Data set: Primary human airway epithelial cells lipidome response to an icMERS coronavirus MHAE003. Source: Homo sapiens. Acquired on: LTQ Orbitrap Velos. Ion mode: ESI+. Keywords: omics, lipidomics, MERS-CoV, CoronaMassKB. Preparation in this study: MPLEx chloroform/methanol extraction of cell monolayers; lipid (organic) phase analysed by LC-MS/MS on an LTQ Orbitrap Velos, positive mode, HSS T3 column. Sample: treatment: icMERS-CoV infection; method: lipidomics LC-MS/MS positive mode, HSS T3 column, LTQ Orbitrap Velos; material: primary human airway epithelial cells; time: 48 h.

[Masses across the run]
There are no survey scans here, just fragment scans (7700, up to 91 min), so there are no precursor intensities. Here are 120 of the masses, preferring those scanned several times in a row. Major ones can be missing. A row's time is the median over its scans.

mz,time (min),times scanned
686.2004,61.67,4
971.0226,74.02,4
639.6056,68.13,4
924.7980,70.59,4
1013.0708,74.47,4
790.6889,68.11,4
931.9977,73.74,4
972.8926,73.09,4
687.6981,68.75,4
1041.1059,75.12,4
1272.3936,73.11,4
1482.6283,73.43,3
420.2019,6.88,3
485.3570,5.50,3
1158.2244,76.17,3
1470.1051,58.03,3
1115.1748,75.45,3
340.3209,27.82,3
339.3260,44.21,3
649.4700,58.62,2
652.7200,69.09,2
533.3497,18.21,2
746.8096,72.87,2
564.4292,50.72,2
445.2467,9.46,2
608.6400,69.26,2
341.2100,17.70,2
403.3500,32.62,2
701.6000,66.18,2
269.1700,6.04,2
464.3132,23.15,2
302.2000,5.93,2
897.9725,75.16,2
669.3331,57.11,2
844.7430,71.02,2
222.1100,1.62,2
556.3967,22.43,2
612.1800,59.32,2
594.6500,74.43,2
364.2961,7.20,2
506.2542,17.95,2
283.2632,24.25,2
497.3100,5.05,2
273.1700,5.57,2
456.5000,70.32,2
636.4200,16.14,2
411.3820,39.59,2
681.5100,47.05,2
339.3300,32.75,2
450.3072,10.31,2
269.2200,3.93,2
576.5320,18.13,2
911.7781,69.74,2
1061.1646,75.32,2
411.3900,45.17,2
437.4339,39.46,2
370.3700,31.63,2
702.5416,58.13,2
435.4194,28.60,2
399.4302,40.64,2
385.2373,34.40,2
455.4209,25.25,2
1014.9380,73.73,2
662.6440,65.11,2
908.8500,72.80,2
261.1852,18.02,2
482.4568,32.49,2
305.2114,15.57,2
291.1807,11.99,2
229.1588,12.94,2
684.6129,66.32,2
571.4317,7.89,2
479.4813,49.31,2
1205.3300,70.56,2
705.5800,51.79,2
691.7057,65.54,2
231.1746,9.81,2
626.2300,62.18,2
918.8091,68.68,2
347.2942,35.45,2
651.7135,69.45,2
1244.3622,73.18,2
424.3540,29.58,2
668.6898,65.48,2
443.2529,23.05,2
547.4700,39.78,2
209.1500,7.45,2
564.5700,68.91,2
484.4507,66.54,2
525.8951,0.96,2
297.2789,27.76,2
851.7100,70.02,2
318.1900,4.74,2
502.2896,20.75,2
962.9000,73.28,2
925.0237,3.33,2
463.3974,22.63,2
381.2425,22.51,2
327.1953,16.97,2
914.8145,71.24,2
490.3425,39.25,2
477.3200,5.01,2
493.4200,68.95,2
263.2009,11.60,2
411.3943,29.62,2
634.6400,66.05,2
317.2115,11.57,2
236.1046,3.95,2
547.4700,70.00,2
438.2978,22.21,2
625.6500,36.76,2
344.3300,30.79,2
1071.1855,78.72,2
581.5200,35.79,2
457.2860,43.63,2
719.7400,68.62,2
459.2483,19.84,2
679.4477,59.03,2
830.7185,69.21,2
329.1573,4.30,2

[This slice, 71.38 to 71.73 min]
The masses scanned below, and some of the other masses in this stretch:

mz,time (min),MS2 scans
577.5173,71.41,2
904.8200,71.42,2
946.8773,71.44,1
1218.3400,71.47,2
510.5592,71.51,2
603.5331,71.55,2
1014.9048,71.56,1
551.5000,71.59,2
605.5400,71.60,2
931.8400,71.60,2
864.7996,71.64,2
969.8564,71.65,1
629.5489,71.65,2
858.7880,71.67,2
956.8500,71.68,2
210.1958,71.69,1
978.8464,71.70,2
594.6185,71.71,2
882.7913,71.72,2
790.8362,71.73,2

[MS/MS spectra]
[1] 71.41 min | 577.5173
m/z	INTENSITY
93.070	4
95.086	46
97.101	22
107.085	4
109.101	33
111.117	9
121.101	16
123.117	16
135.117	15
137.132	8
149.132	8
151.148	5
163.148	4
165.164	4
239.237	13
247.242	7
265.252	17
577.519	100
The ion is C37H69O4+. Estimated probability 1.00. Class: Glycerolipids.
Peak formulas, by exact mass:
  93.070 C7H9+
  95.086 C7H11+
  97.101 C7H13+
  107.085 C8H11+
  109.101 C8H13+
  111.117 C8H15+
  121.101 C9H13+
  123.117 C9H15+
  135.117 C10H15+
  137.132 C10H17+
  149.132 C11H17+
  151.148 C11H19+
  163.148 C12H19+
  165.164 C12H21+
  239.237 C16H31O+
  247.242 C18H31+
  265.252 C18H33O+
  577.519 C37H69O4+ precursor

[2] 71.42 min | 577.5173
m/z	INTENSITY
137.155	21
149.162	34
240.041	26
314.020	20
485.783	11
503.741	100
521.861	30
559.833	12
The ion is C37H69O4+. This scan alone may not settle the call.

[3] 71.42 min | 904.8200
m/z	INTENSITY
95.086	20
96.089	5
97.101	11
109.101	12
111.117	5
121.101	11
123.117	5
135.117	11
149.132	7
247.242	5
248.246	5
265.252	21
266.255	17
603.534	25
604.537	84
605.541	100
Best ion formula, uncertain: C57H108NO6+. The selected precursor is its M+2 isotope peak. Estimated probability 0.81.

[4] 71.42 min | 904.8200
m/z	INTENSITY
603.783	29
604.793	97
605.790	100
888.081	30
Best ion formula, uncertain: C57H108NO6+. The selected precursor is its M+2 isotope peak.

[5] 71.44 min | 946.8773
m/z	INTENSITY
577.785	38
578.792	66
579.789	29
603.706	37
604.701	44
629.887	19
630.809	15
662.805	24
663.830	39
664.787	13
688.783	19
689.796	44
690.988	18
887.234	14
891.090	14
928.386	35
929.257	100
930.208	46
Best ion formula, uncertain: C60H116NO6+.

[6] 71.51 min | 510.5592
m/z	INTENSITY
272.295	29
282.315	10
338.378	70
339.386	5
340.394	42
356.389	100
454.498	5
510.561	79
Ion C34H72NO+, likely [M]+ of C34H72NO; structure open. Estimated probability 0.75.
Peak formulas, by exact mass:
  272.295 C17H38NO+
  282.315 C19H40N+
  338.378 C23H48N+
  340.394 C23H50N+
  356.389 C23H50NO+
  454.498 C30H64NO+
  510.561 C34H72NO+ precursor
Possible structures for C34H72NO [M]+ (probability):
  0.14 CCCCCCCCCCCCCCCCC[N+](CCO)(CCCC)CCCCCCCCCCC (in silico)
  0.86 something else

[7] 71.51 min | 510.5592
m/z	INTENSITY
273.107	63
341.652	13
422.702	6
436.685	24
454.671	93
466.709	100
The ion is C34H72NO+. This scan alone may not settle the call.

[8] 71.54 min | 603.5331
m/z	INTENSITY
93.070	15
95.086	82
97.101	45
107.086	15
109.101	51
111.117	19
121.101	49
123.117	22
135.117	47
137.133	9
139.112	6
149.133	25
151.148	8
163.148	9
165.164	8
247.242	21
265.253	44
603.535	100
Ion C39H71O4+, likely [M+H-H2O]+ of C39H72O5; structure open. Estimated probability 0.96. Class: Glycerolipids.
Peak formulas, by exact mass:
  93.070 C7H9+
  95.086 C7H11+
  97.101 C7H13+
  107.086 C8H11+
  109.101 C8H13+
  111.117 C8H15+
  121.101 C9H13+
  123.117 C9H15+
  135.117 C10H15+
  137.133 C10H17+
  139.112 C9H15O+
  149.133 C11H17+
  151.148 C11H19+
  163.148 C12H19+
  165.164 C12H21+
  247.242 C18H31+
  265.253 C18H33O+
  603.535 C39H71O4+ precursor

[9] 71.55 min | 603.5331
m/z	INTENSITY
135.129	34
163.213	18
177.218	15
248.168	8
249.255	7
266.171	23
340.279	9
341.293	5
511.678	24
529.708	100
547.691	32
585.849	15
The ion is C39H71O4+. This scan alone may not settle the call.

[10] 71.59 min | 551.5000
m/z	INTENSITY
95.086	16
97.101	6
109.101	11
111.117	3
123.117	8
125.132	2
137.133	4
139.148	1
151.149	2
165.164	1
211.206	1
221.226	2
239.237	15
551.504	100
The ion is C35H67O4+. Estimated probability 1.00.
Peak formulas, by exact mass:
  95.086 C7H11+
  97.101 C7H13+
  109.101 C8H13+
  111.117 C8H15+
  123.117 C9H15+
  125.132 C9H17+
  137.133 C10H17+
  139.148 C10H19+
  151.149 C11H19+
  165.164 C12H21+
  211.206 C14H27O+
  221.226 C16H29+
  239.237 C16H31O+
  551.504 C35H67O4+ precursor

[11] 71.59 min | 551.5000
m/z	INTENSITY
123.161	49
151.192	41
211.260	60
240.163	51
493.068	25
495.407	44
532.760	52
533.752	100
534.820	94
The ion is C35H67O4+. This scan alone may not settle the call.

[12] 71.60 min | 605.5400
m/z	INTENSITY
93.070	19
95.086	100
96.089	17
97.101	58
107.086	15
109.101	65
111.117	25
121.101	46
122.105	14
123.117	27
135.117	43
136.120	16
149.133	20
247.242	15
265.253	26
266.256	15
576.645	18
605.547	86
Fragments with one fitting formula: 149.133 C11H17+, 135.117 C10H15+, 123.117 C9H15+, 121.101 C9H13+, 111.117 C8H15+, 109.101 C8H13+, 107.086 C8H11+, 97.101 C7H13+, 95.086 C7H11+, 93.070 C7H9+. Tentative formulas, best first: C39H74O2P+ 0.50; C41H69N2O+ 0.49. If right, neutral C39H73O2P, [M+H]+.

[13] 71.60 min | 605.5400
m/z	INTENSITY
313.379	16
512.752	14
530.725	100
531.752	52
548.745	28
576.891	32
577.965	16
Best ion formula, uncertain: C39H71O4+. The selected precursor is its M+2 isotope peak.

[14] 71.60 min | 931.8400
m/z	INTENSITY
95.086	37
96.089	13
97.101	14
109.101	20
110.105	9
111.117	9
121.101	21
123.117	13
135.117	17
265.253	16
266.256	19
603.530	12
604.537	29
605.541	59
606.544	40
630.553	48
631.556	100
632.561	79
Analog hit: TG 54:3 | [M+NH4]+ | delta +29.0265 | +CH3N. That gives C58H107NO6 ([M+NH4]+). The scaffold is a hypothesis.
Peak formulas, by exact mass:
  95.086 C7H11+
  97.101 C7H13+
  109.101 C8H13+
  111.117 C8H15+
  121.101 C9H13+
  123.117 C9H15+
  135.117 C10H15+
  265.253 C18H33O+
  603.530 C34H71N2O6+
  606.544 C38H72NO4+
  632.561 C40H74NO4+

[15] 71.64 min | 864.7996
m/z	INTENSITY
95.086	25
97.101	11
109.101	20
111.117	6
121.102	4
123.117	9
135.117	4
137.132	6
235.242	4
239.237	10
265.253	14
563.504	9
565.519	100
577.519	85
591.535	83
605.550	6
Level 3: TG 51:1 | C54H102O6 | [M+NH4]+. Only the total of carbons and double bonds is known.
Peak formulas, by exact mass:
  95.086 C7H11+
  97.101 C7H13+
  109.101 C8H13+
  111.117 C8H15+
  121.102 C9H13+
  123.117 C9H15+
  135.117 C10H15+
  137.132 C10H17+
  235.242 C17H31+
  239.237 C16H31O+
  265.253 C18H33O+
  563.504 C36H67O4+
  565.519 C36H69O4+
  577.519 C37H69O4+
  591.535 C38H71O4+
  605.550 C39H73O4+

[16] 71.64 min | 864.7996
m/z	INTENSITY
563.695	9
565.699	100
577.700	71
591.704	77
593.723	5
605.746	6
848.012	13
Best ion formula, uncertain: C54H106NO6+.

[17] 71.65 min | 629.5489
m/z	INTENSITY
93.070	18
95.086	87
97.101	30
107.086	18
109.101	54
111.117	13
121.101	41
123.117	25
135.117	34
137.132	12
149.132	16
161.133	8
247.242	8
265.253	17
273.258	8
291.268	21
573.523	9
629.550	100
Best ion formula, uncertain: C41H73O4+.
Peak formulas, by exact mass:
  93.070 C7H9+
  95.086 C7H11+
  97.101 C7H13+
  107.086 C8H11+
  109.101 C8H13+
  111.117 C8H15+
  121.101 C9H13+
  123.117 C9H15+
  135.117 C10H15+
  137.132 C10H17+
  149.132 C11H17+
  161.133 C12H17+
  247.242 C18H31+
  265.253 C18H33O+
  273.258 C20H33+
  291.268 C20H35O+
  573.523 C38H69O3+
  629.550 C41H73O4+ precursor

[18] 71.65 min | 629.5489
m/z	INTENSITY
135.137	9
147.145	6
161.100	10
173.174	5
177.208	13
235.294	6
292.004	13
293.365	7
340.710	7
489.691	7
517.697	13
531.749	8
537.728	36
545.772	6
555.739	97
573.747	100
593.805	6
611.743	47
The ion is C41H73O4+. This scan alone may not settle the call.

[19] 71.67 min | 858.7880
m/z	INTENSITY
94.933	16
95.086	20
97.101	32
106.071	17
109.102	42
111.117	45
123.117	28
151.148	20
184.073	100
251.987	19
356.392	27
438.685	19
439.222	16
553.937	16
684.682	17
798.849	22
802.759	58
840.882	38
Fragments with one fitting formula: 123.117 C9H15+, 111.117 C8H15+, 109.102 C8H13+, 97.101 C7H13+, 95.086 C7H11+.

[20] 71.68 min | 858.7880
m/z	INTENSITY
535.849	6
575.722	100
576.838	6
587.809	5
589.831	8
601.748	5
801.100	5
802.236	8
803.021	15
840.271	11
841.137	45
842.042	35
Best ion formula, uncertain: C55H104NO5+. This scan alone may not settle the call. Some main peaks are unassigned, so the spectrum may be mixed.

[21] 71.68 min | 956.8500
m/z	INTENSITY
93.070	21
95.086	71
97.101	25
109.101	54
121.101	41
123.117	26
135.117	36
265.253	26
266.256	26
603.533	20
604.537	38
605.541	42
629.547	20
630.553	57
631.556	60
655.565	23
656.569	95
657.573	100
Best ion formula, uncertain: C61H112NO6+. The selected precursor is its M+2 isotope peak. Estimated probability 0.63.

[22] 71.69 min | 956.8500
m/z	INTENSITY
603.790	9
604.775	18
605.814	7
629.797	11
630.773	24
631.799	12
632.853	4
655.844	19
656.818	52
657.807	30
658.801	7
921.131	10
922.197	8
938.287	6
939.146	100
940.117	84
Best ion formula, uncertain: C61H112NO6+. The selected precursor is its M+2 isotope peak.

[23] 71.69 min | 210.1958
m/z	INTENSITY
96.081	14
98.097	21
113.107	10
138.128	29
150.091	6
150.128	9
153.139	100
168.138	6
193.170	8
Ion C12H24N3+, likely [M+H]+ of C12H23N3; structure open. Estimated probability 0.85.
Peak formulas, by exact mass:
  96.081 C6H10N+
  98.097 C6H12N+
  113.107 C6H13N2+
  138.128 C9H16N+
  150.128 C10H16N+
  153.139 C9H17N2+
  193.170 C12H21N2+

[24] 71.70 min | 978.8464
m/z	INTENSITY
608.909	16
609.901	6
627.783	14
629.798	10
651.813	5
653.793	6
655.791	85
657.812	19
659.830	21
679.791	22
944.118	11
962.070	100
Best ion formula, uncertain: C63H112NO6+.

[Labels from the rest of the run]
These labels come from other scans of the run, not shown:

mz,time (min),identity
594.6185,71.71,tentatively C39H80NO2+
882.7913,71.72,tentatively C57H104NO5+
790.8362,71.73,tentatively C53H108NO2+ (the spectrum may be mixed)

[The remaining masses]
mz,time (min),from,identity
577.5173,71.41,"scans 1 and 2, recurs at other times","C37H69O4+ (perhaps background, or a peak's tail)"
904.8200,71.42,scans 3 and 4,perhaps an isotope peak of C57H108NO6+
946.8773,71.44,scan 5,tentatively C60H116NO6+
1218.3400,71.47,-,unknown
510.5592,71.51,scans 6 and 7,probably C34H72NO [M]+
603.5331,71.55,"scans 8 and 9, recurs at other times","probably C39H72O5 [M+H-H2O]+ (perhaps background, or a peak's tail)"
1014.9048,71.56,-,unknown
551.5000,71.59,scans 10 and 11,C35H67O4+
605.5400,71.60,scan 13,perhaps an isotope peak of C39H71O4+
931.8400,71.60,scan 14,probably C58H107NO6 [M+NH4]+
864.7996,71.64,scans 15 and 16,"TG 51:1, C54H102O6 [M+NH4]+"
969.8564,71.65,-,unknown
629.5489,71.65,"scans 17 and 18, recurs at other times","tentatively C41H73O4+ (perhaps background, or a peak's tail)"
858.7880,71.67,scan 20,tentatively C55H104NO5+ (the spectrum may be mixed)
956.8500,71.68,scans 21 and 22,perhaps an isotope peak of C61H112NO6+
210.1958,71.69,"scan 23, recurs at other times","probably C12H23N3 [M+H]+ (perhaps background, or a peak's tail)"
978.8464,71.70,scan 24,tentatively C63H112NO6+